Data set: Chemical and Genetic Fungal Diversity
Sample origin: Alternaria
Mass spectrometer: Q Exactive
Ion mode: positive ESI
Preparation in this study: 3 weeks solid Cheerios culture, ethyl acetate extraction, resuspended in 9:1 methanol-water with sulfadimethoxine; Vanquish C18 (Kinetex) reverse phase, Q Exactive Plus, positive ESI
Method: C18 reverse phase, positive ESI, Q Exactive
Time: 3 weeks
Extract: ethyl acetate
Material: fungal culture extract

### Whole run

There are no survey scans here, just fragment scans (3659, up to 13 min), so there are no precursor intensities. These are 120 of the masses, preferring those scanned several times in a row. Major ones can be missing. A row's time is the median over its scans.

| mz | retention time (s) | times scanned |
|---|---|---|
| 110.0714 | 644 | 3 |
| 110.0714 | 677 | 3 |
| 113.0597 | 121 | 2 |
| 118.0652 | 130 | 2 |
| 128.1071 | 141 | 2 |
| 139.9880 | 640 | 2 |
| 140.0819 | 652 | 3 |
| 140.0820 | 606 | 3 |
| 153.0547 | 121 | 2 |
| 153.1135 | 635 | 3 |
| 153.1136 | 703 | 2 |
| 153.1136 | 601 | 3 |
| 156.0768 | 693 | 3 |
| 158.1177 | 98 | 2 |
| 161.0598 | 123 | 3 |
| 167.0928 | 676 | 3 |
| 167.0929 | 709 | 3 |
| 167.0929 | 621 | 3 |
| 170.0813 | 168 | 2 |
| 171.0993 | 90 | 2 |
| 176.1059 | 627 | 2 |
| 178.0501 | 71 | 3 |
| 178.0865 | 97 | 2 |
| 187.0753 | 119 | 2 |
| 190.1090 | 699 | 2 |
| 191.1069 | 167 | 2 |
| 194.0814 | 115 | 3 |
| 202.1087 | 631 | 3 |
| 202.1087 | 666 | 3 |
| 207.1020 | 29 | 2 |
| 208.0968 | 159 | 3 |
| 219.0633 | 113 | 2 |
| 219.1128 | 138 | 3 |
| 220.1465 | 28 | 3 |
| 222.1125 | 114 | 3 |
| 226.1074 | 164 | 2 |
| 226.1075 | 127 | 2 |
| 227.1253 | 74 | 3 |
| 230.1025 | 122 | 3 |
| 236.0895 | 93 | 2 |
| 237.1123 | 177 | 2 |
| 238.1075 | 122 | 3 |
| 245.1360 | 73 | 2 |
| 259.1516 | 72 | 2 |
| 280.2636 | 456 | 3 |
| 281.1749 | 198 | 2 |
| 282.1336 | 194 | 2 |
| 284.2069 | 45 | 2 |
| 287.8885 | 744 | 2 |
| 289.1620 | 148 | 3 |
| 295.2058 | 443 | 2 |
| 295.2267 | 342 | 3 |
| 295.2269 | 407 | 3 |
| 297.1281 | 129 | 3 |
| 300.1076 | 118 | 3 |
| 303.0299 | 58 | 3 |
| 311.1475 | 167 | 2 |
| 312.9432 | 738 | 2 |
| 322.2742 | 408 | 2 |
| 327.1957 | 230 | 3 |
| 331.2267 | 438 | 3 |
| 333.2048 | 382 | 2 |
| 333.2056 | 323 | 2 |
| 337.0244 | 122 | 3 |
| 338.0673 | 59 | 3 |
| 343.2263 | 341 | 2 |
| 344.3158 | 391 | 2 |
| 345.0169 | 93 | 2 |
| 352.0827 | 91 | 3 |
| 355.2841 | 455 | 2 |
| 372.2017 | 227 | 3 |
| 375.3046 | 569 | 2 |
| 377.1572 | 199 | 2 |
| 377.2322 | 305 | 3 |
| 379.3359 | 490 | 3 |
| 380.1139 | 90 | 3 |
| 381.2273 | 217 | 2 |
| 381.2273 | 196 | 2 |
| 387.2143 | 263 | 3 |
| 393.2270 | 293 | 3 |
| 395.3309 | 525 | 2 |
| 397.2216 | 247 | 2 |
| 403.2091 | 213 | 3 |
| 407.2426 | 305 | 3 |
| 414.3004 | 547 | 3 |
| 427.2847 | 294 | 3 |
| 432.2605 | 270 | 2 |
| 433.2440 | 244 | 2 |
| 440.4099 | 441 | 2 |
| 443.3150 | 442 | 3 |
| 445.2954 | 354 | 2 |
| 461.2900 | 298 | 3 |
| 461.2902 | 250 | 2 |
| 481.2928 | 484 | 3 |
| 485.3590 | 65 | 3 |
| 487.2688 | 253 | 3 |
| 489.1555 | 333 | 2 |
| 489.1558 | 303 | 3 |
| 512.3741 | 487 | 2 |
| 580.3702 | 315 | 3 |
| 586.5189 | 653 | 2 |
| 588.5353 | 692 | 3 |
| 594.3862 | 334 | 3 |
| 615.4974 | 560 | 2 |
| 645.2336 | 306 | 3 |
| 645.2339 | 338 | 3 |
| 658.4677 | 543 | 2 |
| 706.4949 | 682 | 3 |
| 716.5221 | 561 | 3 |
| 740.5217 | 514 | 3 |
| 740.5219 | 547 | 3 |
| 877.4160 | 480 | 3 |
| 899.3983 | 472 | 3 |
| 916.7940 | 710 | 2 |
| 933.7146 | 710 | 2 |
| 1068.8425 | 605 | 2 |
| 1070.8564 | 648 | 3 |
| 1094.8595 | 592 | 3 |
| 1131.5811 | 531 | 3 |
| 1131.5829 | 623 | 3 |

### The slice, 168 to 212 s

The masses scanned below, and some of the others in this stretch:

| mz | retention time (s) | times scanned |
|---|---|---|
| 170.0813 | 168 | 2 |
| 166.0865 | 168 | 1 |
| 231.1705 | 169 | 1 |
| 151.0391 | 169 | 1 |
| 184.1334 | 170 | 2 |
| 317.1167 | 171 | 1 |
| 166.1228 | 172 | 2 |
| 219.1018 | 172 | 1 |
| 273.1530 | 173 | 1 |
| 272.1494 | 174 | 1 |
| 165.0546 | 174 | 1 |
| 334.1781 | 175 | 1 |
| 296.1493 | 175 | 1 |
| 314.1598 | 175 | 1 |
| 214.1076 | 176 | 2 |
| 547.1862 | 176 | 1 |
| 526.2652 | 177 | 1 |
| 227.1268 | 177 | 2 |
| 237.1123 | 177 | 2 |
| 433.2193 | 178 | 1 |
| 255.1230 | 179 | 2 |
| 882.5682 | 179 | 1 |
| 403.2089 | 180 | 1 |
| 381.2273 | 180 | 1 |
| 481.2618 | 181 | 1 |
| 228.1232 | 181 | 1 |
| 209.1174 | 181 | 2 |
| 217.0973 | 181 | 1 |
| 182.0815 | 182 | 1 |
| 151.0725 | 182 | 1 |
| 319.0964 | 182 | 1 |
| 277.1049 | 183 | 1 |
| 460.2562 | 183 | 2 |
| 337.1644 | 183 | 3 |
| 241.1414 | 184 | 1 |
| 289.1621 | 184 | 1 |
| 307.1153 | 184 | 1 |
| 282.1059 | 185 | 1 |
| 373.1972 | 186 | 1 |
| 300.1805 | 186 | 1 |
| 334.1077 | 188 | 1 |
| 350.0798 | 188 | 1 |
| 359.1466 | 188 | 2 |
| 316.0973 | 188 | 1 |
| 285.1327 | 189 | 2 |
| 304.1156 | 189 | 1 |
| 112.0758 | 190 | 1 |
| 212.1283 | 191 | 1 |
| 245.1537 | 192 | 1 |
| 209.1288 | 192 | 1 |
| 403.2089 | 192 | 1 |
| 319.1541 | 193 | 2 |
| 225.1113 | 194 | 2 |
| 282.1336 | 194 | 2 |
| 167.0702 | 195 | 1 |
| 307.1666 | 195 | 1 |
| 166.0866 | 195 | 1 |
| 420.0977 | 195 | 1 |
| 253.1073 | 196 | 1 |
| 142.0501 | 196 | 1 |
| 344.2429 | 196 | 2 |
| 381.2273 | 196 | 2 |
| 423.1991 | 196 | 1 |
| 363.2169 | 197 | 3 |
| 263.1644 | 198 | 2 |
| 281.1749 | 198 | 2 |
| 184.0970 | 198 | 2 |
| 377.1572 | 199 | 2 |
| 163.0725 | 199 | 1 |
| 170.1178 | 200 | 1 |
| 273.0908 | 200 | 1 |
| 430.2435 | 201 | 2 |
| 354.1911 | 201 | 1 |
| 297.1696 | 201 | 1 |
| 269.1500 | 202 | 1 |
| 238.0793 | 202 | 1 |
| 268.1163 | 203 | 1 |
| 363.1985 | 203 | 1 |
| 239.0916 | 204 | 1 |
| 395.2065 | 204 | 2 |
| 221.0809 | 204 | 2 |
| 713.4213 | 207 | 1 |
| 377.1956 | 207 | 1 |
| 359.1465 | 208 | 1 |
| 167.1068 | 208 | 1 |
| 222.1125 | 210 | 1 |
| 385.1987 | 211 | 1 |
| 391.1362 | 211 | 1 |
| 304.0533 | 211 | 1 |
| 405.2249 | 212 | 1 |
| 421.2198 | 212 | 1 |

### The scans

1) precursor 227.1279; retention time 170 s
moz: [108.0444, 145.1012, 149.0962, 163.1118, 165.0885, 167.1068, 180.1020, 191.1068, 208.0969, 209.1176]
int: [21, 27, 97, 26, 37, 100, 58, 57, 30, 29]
Ion C12H19O4+, likely [M+H]+ of C12H18O4; structure open.
Peak formulas, by exact mass:
209.1176: C12H17O3+ loss of H2O
191.1068: C12H15O2+ loss of 2 H2O
167.1068: C10H15O2+ loss of C2H4O2
163.1118: C11H15O+ loss of CH2O2 + H2O
149.0962: C10H13O+ loss of C2H6O3
145.1012: C11H13+

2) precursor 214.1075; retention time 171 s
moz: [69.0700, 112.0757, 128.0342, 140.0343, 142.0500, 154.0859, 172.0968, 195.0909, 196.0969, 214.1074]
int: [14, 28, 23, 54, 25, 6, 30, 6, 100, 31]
Ion C10H16NO4+, likely [M+H]+ of C10H15NO4; structure open.
Peak formulas, by exact mass:
214.1074: C10H16NO4+ (precursor)
196.0969: C10H14NO3+ loss of H2O
172.0968: C8H14NO3+ loss of C2H2O
154.0859: C8H12NO2+ loss of C2H4O2
142.0500: C6H8NO3+ loss of C4H8O
140.0343: C6H6NO3+ loss of C4H10O
128.0342: C5H6NO3+ loss of C5H10O
112.0757: C6H10NO+
69.0700: C5H9+

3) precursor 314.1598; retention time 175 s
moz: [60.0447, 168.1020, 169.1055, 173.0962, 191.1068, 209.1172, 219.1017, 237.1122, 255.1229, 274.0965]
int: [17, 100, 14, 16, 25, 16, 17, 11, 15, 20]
Composition C15H24NO6+; not identified further.
Peak formulas, by exact mass:
255.1229: C13H19O5+ loss of C2H5NO
237.1122: C13H17O4+ loss of C2H7NO2
219.1017: C13H15O3+
209.1172: C12H17O3+
191.1068: C12H15O2+
173.0962: C12H13O+
168.1020: C9H14NO2+

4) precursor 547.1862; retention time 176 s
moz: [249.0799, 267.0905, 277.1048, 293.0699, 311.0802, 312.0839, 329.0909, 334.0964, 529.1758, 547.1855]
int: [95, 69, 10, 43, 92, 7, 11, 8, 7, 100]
Tentative formulas, best first: C25H31N4O8S+ 0.18. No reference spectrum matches.

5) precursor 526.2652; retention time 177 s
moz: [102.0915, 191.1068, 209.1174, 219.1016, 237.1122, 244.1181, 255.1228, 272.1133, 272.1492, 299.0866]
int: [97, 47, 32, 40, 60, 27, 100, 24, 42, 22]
Tentative formulas, best first: C26H40NO10+ 0.81; C27H44NO5S2+ 0.15. Under C26H40NO10+: assigned ions: 272.1492 C13H22NO5+, 272.1133 C12H18NO6+, 255.1228 C13H19O5+, 244.1181 C11H18NO5+, 237.1122 C13H17O4+, 219.1016 C13H15O3+, 209.1174 C12H17O3+, 191.1068 C12H15O2+. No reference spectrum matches.

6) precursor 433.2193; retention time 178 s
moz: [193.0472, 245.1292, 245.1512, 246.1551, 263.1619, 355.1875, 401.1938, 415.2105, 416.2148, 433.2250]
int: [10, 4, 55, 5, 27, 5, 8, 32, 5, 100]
Mass differences fit CH4O to 401.1938. Tentative formulas, best first: C22H34NaO7+ 0.54. If right, neutral C22H34O7, [M+Na]+. Under C22H34NaO7+: assigned product ions: 415.2105 C22H32NaO6+, 401.1938 C21H30NaO6+, 355.1875 C20H28NaO4+, 263.1619 C14H24NaO3+, 245.1512 C14H22NaO2+, 193.0472 C8H10NaO4+. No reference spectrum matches.

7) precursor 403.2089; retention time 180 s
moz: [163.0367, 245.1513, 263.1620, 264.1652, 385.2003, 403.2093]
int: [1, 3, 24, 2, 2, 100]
Ion C21H32NaO6+, likely [M+Na]+ of C21H32O6; structure open.
Peak formulas, by exact mass:
403.2093: C21H32NaO6+ (precursor)
263.1620: C14H24NaO3+
245.1513: C14H22NaO2+

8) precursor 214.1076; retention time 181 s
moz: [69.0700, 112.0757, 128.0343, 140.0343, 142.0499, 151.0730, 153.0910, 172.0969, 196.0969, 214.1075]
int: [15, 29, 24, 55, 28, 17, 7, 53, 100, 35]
Ion C10H16NO4+, likely [M+H]+ of C10H15NO4; structure open.
Peak formulas, by exact mass:
214.1075: C10H16NO4+ (precursor)
196.0969: C10H14NO3+ loss of H2O
172.0969: C8H14NO3+ loss of C2H2O
153.0910: C9H13O2+ loss of CH3NO2
142.0499: C6H8NO3+ loss of C4H8O
140.0343: C6H6NO3+ loss of C4H10O
128.0343: C5H6NO3+ loss of C5H10O
112.0757: C6H10NO+
69.0700: C5H9+

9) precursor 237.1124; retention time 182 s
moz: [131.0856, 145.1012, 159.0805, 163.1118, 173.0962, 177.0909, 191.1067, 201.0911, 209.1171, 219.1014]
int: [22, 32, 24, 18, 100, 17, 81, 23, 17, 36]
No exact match. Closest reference: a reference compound, CC(C(=O)O)=C1CCC2(C)CCC(=O)C(C)C2C1=O ([M+H]+ 265.1434), shifted by -28.0313 (-C2H4). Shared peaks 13, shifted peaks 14. That gives C13H16O4 ([M+H]+). The link is tentative.
Peak formulas, by exact mass:
219.1014: C13H15O3+ loss of H2O
209.1171: C12H17O3+ loss of CO
201.0911: C13H13O2+ loss of 2 H2O
191.1067: C12H15O2+ loss of CH2O2
177.0909: C11H13O2+ loss of C2H4O2
173.0962: C12H13O+ loss of CH2O2 + H2O
163.1118: C11H15O+ loss of C2H2O3
159.0805: C11H11O+ loss of C2H6O3
145.1012: C11H13+ loss of C2H4O4
131.0856: C10H11+

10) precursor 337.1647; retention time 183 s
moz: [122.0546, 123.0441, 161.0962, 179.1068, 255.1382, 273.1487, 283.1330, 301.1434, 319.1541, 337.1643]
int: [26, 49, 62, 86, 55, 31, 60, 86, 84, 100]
Ion C18H25O6+, likely [M+H]+ of C18H24O6; structure open.
Peak formulas, by exact mass:
337.1643: C18H25O6+ (precursor)
319.1541: C18H23O5+ loss of H2O
301.1434: C18H21O4+ loss of 2 H2O
283.1330: C18H19O3+ loss of 3 H2O
273.1487: C17H21O3+ loss of CH2O2 + H2O
255.1382: C17H19O2+
179.1068: C11H15O2+
161.0962: C11H13O+
123.0441: C7H7O2+

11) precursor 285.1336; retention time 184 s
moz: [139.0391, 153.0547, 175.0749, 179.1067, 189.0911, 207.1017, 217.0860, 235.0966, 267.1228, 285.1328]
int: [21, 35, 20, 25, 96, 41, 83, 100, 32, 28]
Ion C14H21O6+, likely [M+H]+ of C14H20O6; structure open.
Peak formulas, by exact mass:
285.1328: C14H21O6+ (precursor)
267.1228: C14H19O5+ loss of H2O
235.0966: C13H15O4+
217.0860: C13H13O3+
207.1017: C12H15O3+ loss of C2H6O3
189.0911: C12H13O2+
179.1067: C11H15O2+
175.0749: C11H11O2+
153.0547: C8H9O3+
139.0391: C7H7O3+

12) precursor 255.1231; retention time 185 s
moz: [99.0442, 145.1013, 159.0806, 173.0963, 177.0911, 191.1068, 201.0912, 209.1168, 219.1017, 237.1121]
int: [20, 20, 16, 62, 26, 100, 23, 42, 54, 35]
Ion C13H19O5+, likely [M+H]+ of C13H18O5; structure open.
Peak formulas, by exact mass:
237.1121: C13H17O4+ loss of H2O
219.1017: C13H15O3+ loss of 2 H2O
209.1168: C12H17O3+ loss of CH2O2
201.0912: C13H13O2+ loss of 3 H2O
191.1068: C12H15O2+ loss of CH2O2 + H2O
177.0911: C11H13O2+ loss of C2H6O3
173.0963: C12H13O+
159.0806: C11H11O+
145.1013: C11H13+
99.0442: C5H7O2+

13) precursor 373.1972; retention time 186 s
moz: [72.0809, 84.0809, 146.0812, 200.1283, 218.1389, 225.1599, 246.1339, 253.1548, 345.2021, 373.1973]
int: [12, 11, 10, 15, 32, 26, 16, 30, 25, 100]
Ion C17H29N2O7+, likely [M+H]+ of C17H28N2O7; structure open.
Peak formulas, by exact mass:
373.1973: C17H29N2O7+ (precursor)
345.2021: C16H29N2O6+ loss of CO
253.1548: C13H21N2O3+
246.1339: C11H20NO5+
225.1599: C12H21N2O2+
218.1389: C10H20NO4+
200.1283: C10H18NO3+
146.0812: C6H12NO3+
84.0809: C5H10N+
72.0809: C4H10N+

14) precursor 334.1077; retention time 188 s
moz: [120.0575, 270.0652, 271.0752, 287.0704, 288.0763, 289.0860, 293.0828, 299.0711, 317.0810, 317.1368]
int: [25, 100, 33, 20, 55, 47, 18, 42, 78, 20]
Mass differences fit NH3 to 317.0810, H2O + NH3 to 299.0711, CH3NO to 289.0860. No formula scored well. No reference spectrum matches.

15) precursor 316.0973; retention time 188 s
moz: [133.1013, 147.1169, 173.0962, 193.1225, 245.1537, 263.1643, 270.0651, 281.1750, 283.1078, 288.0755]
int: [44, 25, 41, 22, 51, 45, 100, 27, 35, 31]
Likely metal adduct ion.

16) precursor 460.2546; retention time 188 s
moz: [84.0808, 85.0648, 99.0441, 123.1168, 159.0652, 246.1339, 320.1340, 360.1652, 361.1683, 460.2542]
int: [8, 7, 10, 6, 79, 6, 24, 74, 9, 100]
Ion C22H38NO9+, likely [M+H]+ of C22H37NO9; structure open.
Ranked candidates for C22H37NO9 [M+H]+:
COC(=O)CCC(=O)OCCOC(=O)CCC(=O)OCCN1C(C)(C)CC(O)CC1(C)C (in silico), p=18%
not listed, p=82%
Peak formulas, by exact mass:
460.2542: C22H38NO9+ (precursor)
360.1652: C16H26NO8+
320.1340: C13H22NO8+
246.1339: C11H20NO5+
159.0652: C7H11O4+
123.1168: C9H15+
99.0441: C5H7O2+
85.0648: C5H9O+
84.0808: C5H10N+

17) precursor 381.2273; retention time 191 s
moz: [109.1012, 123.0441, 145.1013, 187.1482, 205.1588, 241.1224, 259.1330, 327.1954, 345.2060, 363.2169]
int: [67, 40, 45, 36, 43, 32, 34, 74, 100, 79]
Composition C21H33O6+; not identified further.
Peak formulas, by exact mass:
363.2169: C21H31O5+ loss of H2O
345.2060: C21H29O4+ loss of 2 H2O
327.1954: C21H27O3+ loss of 3 H2O
205.1588: C14H21O+
187.1482: C14H19+
145.1013: C11H13+
123.0441: C7H7O2+
109.1012: C8H13+

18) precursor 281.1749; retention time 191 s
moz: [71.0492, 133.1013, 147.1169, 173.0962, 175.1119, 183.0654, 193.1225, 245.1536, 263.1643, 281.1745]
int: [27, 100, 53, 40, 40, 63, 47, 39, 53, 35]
Composition C16H25O4+; not identified further.
Peak formulas, by exact mass:
281.1745: C16H25O4+ (precursor)
263.1643: C16H23O3+ loss of H2O
245.1536: C16H21O2+ loss of 2 H2O
193.1225: C12H17O2+ loss of C4H8O2
183.0654: C9H11O4+ loss of C7H14
175.1119: C12H15O+
147.1169: C11H15+
133.1013: C10H13+
71.0492: C4H7O+

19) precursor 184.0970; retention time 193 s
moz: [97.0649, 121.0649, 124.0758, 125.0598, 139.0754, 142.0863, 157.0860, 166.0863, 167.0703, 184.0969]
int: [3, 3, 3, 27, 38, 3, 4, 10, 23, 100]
Composition C9H14NO3+; not identified further.
Peak formulas, by exact mass:
184.0969: C9H14NO3+ (precursor)
167.0703: C9H11O3+ loss of NH3
166.0863: C9H12NO2+ loss of H2O
157.0860: C8H13O3+ loss of HCN
142.0863: C7H12NO2+ loss of C2H2O
139.0754: C8H11O2+ loss of CH3NO
125.0598: C7H9O2+ loss of C2H5NO
124.0758: C7H10NO+ loss of C2H4O2
121.0649: C8H9O+ loss of CH5NO2
97.0649: C6H9O+ loss of C3H5NO2

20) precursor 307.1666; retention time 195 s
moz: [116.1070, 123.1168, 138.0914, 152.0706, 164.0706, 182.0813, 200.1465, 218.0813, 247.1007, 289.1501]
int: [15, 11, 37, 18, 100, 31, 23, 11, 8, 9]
Ion formula probably C16H23N2O4+. This scan alone may not settle the call.
Peak formulas, by exact mass:
218.0813: C12H12NO3+ loss of C4H11NO
182.0813: C9H12NO3+
164.0706: C9H10NO2+
152.0706: C8H10NO2+
138.0914: C8H12NO+
123.1168: C9H15+
116.1070: C6H14NO+

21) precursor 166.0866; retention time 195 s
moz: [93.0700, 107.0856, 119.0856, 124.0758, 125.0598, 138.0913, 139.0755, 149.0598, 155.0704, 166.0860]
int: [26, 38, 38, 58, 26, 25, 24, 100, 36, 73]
Composition C9H12NO2+; not identified further.
Peak formulas, by exact mass:
166.0860: C9H12NO2+ (precursor)
149.0598: C9H9O2+ loss of NH3
139.0755: C8H11O2+ loss of HCN
138.0913: C8H12NO+ loss of CO
125.0598: C7H9O2+ loss of C2H3N
124.0758: C7H10NO+ loss of C2H2O
107.0856: C8H11+ loss of CHNO2
93.0700: C7H9+ loss of C2H3NO2

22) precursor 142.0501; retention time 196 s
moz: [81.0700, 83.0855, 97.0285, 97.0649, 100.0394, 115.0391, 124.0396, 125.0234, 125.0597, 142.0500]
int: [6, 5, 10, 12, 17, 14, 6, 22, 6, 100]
Composition C6H8NO3+; not identified further.
Peak formulas, by exact mass:
142.0500: C6H8NO3+ (precursor)
125.0234: C6H5O3+ loss of NH3
124.0396: C6H6NO2+ loss of H2O
115.0391: C5H7O3+ loss of HCN
100.0394: C4H6NO2+ loss of C2H2O
97.0285: C5H5O2+ loss of CH3NO

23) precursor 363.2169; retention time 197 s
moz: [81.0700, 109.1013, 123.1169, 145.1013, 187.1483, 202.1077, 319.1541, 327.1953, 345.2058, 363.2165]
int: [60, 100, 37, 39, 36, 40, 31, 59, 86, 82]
Formula only (level 4): ion C21H31O5+; adduct uncertain.
Peak formulas, by exact mass:
363.2165: C21H31O5+ (precursor)
345.2058: C21H29O4+ loss of H2O
327.1953: C21H27O3+ loss of 2 H2O
319.1541: C18H23O5+ loss of C3H8
187.1483: C14H19+
145.1013: C11H13+
123.1169: C9H15+
109.1013: C8H13+
81.0700: C6H9+

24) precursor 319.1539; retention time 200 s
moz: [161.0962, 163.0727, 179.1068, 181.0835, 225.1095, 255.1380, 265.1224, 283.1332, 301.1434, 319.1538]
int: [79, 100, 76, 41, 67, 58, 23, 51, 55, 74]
Composition C18H23O5+; not identified further.
Peak formulas, by exact mass:
319.1538: C18H23O5+ (precursor)
301.1434: C18H21O4+ loss of H2O
283.1332: C18H19O3+ loss of 2 H2O
265.1224: C18H17O2+ loss of 3 H2O
255.1380: C17H19O2+ loss of CH2O2 + H2O
179.1068: C11H15O2+
161.0962: C11H13O+

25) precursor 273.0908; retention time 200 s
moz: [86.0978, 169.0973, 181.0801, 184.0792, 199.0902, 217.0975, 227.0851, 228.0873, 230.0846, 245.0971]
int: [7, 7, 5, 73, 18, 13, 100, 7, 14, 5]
Ion C11H17N2O4S+, likely [M+H]+ of C11H16N2O4S; structure open. Likely class: Carboxylic acids and derivatives.
Peak formulas, by exact mass:
230.0846: C10H16NO3S+ loss of HNCO
227.0851: C10H15N2O2S+ loss of CH2O2
199.0902: C9H15N2OS+ loss of C2H2O3
184.0792: C9H14NOS+ loss of C2H3NO3
181.0801: C9H13N2S+ loss of C2H4O4
169.0973: C8H13N2O2+

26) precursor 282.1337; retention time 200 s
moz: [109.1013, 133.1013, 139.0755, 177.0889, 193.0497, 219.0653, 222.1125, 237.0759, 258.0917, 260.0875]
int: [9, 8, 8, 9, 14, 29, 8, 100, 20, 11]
Ion C14H20NO5+, likely [M+NH4]+ of C14H16O5; structure open.
Peak formulas, by exact mass:
237.0759: C12H13O5+ loss of C2H7N
222.1125: C12H16NO3+ loss of C2H4O2
219.0653: C12H11O4+
193.0497: C10H9O4+ loss of C4H11NO
139.0755: C8H11O2+
133.1013: C10H13+
109.1013: C8H13+

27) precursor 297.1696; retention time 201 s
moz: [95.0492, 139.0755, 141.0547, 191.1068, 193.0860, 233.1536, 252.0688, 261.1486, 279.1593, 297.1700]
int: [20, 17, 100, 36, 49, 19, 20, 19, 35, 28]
Composition C16H25O5+; not identified further.
Peak formulas, by exact mass:
297.1700: C16H25O5+ (precursor)
279.1593: C16H23O4+ loss of H2O
261.1486: C16H21O3+ loss of 2 H2O
233.1536: C15H21O2+ loss of CH2O2 + H2O
193.0860: C11H13O3+
191.1068: C12H15O2+
141.0547: C7H9O3+
139.0755: C8H11O2+
95.0492: C6H7O+

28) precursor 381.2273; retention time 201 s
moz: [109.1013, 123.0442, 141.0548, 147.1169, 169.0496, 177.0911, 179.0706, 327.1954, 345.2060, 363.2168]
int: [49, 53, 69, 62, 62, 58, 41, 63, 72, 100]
Composition C21H33O6+; not identified further.
Peak formulas, by exact mass:
363.2168: C21H31O5+ loss of H2O
345.2060: C21H29O4+ loss of 2 H2O
327.1954: C21H27O3+ loss of 3 H2O
179.0706: C10H11O3+
177.0911: C11H13O2+
169.0496: C8H9O4+
147.1169: C11H15+
141.0548: C7H9O3+
123.0442: C7H7O2+
109.1013: C8H13+

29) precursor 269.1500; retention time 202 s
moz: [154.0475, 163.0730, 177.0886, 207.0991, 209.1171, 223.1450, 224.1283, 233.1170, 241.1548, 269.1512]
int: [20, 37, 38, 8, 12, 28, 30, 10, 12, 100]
Ion formula probably C13H21N2O4+. This scan alone may not settle the call.

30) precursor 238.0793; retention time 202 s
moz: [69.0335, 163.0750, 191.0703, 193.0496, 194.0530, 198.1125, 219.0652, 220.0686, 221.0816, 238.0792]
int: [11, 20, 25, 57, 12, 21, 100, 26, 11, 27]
[M+H]+ of C12H12O5; best candidate, uncertain: Radicinin, CC=Cc1cc2c(c(=O)o1)C(=O)C(O)C(C)O2. What was isolated is the M+1 isotope of that ion.

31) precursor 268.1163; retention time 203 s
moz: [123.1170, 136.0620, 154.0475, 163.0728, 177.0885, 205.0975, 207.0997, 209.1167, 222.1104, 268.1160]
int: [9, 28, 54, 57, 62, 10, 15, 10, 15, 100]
Mass differences fit CH2O2 to 222.1104. Low-mass fragments fit 136.0620 C5H6N5+, 123.1170 C9H15+. Tentative formulas, best first: C11H19NNaO5+ 0.11. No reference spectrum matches.

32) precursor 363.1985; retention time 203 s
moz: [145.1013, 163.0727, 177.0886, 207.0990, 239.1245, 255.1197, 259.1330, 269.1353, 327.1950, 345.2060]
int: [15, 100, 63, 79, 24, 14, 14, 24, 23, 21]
Ion C13H27N6O6+, likely [M+H]+ of C13H26N6O6; structure open. Likely class: Organonitrogen compounds.
Ranked candidates for C13H26N6O6 [M+H]+:
COCN(COC)c1nc(N(CO)CO)nc(N(COC)COC)n1, p=20%
COCN(CO)c1nc(N(CO)COC)nc(N(COC)COC)n1, p=19%
not listed, p=61%
Peak formulas, by exact mass:
269.1353: C10H17N6O3+
239.1245: C8H19N2O6+
177.0886: C7H9N6+
163.0727: C6H7N6+

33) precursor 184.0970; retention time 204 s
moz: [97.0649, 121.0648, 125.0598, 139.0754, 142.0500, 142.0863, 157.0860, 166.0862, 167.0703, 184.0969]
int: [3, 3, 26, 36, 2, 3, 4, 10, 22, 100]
Ion C9H14NO3+, likely [M+H]+ of C9H13NO3; structure open.
Ranked candidates for C9H13NO3 [M+H]+:
3-Aipta, CC(=O)C1=C(O)C(C(C)C)NC1=O, p=15%
not listed, p=85%
Peak formulas, by exact mass:
184.0969: C9H14NO3+ (precursor)
167.0703: C9H11O3+ loss of NH3
166.0862: C9H12NO2+ loss of H2O
157.0860: C8H13O3+ loss of HCN
142.0863: C7H12NO2+ loss of C2H2O
142.0500: C6H8NO3+ loss of C3H6
139.0754: C8H11O2+ loss of CH3NO
125.0598: C7H9O2+ loss of C2H5NO
121.0648: C8H9O+ loss of CH5NO2
97.0649: C6H9O+ loss of C3H5NO2

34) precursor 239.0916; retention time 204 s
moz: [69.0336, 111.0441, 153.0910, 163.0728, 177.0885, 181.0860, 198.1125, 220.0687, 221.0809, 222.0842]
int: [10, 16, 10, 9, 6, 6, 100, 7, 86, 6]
Ion C12H15O5+, likely [M+H]+ of C12H14O5; structure open.
Ranked candidates for C12H14O5 [M+H]+:
Radicinol, CC=Cc1cc2c(c(=O)o1)C(O)C(O)C(C)O2, p=20%
CC=Cc1cc2c(c(=O)o1)C(O)C(C(C)O)O2, p=13%
not listed, p=67%
Peak formulas, by exact mass:
221.0809: C12H13O4+ loss of H2O
181.0860: C10H13O3+ loss of C2H2O2
153.0910: C9H13O2+ loss of C3H2O3
111.0441: C6H7O2+
69.0336: C4H5O+

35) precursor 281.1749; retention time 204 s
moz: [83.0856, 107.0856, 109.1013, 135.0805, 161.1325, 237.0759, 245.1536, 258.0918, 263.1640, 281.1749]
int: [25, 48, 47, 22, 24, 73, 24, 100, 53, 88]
Composition C16H25O4+; not identified further.
Peak formulas, by exact mass:
281.1749: C16H25O4+ (precursor)
263.1640: C16H23O3+ loss of H2O
245.1536: C16H21O2+ loss of 2 H2O
161.1325: C12H17+
135.0805: C9H11O+
109.1013: C8H13+
107.0856: C8H11+
83.0856: C6H11+

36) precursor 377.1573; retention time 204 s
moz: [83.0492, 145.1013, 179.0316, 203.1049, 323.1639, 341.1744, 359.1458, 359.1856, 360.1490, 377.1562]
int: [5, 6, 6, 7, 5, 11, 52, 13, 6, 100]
Ion C18H26NaO7+, likely [M+Na]+ of C18H26O7; structure open.
Peak formulas, by exact mass:
377.1562: C18H26NaO7+ (precursor)
359.1458: C18H24NaO6+ loss of H2O
203.1049: C11H16NaO2+
179.0316: C7H8NaO4+
145.1013: C11H13+
83.0492: C5H7O+

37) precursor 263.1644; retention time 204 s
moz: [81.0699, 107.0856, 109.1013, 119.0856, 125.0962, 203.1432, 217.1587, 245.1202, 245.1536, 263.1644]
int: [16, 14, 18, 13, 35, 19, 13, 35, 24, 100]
Composition C16H23O3+; not identified further.
Peak formulas, by exact mass:
263.1644: C16H23O3+ (precursor)
245.1536: C16H21O2+ loss of H2O
217.1587: C15H21O+ loss of CH2O2
203.1432: C14H19O+ loss of C2H4O2
125.0962: C8H13O+
119.0856: C9H11+
109.1013: C8H13+
107.0856: C8H11+
81.0699: C6H9+

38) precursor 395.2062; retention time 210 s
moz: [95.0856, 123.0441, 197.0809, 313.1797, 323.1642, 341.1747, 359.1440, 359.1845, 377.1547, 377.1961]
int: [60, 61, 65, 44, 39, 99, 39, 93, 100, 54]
Ion C21H31O7+, likely [M+H]+ of C21H30O7; structure open.
Peak formulas, by exact mass:
377.1961: C21H29O6+ loss of H2O
359.1845: C21H27O5+ loss of 2 H2O
341.1747: C21H25O4+ loss of 3 H2O
323.1642: C21H23O3+
313.1797: C20H25O3+
197.0809: C10H13O4+
123.0441: C7H7O2+
95.0856: C7H11+

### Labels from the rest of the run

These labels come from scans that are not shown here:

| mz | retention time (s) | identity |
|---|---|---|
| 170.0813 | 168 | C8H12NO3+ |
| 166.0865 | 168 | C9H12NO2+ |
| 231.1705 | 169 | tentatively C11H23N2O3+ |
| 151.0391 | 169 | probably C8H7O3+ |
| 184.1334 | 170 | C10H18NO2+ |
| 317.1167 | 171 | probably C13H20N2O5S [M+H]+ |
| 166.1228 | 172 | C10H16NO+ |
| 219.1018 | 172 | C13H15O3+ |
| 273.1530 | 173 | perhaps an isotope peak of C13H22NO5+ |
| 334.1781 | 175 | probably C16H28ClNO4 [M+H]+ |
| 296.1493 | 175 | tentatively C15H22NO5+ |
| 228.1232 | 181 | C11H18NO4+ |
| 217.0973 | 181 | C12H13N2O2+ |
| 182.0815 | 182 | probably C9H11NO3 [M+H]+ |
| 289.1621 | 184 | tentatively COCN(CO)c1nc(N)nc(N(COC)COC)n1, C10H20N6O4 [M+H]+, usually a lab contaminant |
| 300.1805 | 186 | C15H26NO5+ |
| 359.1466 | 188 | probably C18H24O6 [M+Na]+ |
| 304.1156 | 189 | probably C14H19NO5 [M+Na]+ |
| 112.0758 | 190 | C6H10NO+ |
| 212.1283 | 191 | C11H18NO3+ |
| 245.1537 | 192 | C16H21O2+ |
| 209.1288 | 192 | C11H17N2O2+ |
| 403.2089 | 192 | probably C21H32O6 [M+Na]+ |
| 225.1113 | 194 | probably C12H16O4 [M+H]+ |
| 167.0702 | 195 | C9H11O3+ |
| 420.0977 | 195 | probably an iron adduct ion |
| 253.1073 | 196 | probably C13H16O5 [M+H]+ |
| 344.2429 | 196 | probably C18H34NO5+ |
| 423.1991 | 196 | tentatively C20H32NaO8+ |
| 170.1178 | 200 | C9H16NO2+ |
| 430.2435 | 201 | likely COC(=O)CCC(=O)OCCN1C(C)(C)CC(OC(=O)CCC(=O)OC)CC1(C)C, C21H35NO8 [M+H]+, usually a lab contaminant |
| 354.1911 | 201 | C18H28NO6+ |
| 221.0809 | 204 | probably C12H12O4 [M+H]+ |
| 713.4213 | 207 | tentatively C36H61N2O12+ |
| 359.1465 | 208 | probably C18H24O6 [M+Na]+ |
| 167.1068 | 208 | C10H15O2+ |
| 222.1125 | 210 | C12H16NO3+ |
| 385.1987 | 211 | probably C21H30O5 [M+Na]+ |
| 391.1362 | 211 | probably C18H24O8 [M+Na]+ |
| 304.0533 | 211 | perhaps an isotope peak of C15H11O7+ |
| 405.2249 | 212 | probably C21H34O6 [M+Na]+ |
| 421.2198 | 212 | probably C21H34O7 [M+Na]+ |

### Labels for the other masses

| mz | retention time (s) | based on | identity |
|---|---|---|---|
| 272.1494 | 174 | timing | probably [M+NH4]+ of the molecule that gives 255.1230 (C13H18O5) |
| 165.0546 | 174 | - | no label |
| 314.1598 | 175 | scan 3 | C15H24NO6+ |
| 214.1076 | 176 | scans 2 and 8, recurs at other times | probably C10H15NO4 [M+H]+ (perhaps background, or a peak's tail) |
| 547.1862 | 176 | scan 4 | no label |
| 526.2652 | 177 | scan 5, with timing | probably [2M+NH4]+ of the molecule that gives 255.1230 (C13H18O5) |
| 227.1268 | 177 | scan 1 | probably C12H18O4 [M+H]+ |
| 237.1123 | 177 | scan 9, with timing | probably [M+H-H2O]+ of the molecule that gives 255.1230 (C13H18O5) |
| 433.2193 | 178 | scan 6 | no label |
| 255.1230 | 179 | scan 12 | probably C13H18O5 [M+H]+ |
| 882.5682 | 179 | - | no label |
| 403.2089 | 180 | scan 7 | probably C21H32O6 [M+Na]+ |
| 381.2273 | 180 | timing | probably [M+H]+ of the molecule that gives 403.2089 (C21H32O6) |
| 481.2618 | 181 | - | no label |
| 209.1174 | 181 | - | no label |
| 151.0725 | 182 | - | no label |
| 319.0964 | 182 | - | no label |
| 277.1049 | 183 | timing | probably [M+Na]+ of the molecule that gives 255.1230 (C13H18O5) |
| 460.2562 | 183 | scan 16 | probably C22H37NO9 [M+H]+ |
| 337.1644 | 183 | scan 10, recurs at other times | probably C18H24O6 [M+H]+ (perhaps background, or a peak's tail) |
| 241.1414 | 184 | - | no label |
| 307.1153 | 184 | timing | probably [M+Na]+ of the molecule that gives 285.1327 (C14H20O6) |
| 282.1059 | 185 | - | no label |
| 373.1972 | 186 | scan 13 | probably C17H28N2O7 [M+H]+ |
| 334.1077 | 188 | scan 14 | no label |
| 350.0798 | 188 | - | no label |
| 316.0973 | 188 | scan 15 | probably a metal adduct ion |
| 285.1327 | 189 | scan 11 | probably C14H20O6 [M+H]+ |
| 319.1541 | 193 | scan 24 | C18H23O5+ |
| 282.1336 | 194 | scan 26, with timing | probably [M+H]+ of the molecule that gives 304.1156 (C14H19NO5) |
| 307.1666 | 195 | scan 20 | tentatively C16H23N2O4+ |
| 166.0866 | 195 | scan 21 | C9H12NO2+ |
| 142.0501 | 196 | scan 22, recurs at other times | C6H8NO3+ (perhaps background, or a peak's tail) |
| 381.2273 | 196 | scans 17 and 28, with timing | probably [M+H]+ of the molecule that gives 403.2089 (C21H32O6) |
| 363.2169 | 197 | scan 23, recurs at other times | C21H31O5+ (perhaps background, or a peak's tail) |
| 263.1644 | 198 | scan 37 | C16H23O3+ |
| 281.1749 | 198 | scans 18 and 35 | C16H25O4+ |
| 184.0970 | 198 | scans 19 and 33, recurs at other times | probably C9H13NO3 [M+H]+ (perhaps background, or a peak's tail) |
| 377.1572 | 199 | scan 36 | probably C18H26O7 [M+Na]+ |
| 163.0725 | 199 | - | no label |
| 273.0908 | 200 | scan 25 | probably C11H16N2O4S [M+H]+ |
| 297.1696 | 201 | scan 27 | C16H25O5+ |
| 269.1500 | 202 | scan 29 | tentatively C13H21N2O4+ |
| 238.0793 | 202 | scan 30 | perhaps an isotope peak of C12H13O5+ |
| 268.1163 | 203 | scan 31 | no label |
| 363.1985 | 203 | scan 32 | probably C13H26N6O6 [M+H]+ |
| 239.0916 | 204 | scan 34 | probably C12H14O5 [M+H]+ |
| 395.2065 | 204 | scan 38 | probably C21H30O7 [M+H]+ |
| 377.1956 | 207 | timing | probably [M+H-H2O]+ of the molecule that gives 395.2065 (C21H30O7) |

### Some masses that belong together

- At 179 s, 5 masses probably come from one molecule, C13H18O5: 255.1230 [M+H]+, 277.1049 [M+Na]+, 272.1494 [M+NH4]+, 237.1123 [M+H-H2O]+ and 526.2652 [2M+NH4]+.
- At 180 s, 2 masses probably come from one molecule, C21H32O6: 403.2089 [M+Na]+ and 381.2273 [M+H]+.
- At 189 s, 2 masses probably come from one molecule, C14H20O6: 285.1327 [M+H]+ and 307.1153 [M+Na]+.
- At 189 s, 2 masses probably come from one molecule, C14H19NO5: 304.1156 [M+Na]+ and 282.1336 [M+H]+.
- At 192 s, 2 masses probably come from one molecule, C21H32O6: 403.2089 [M+Na]+ and 381.2273 [M+H]+.
- At 204 s, 2 masses probably come from one molecule, C21H30O7: 395.2065 [M+H]+ and 377.1956 [M+H-H2O]+.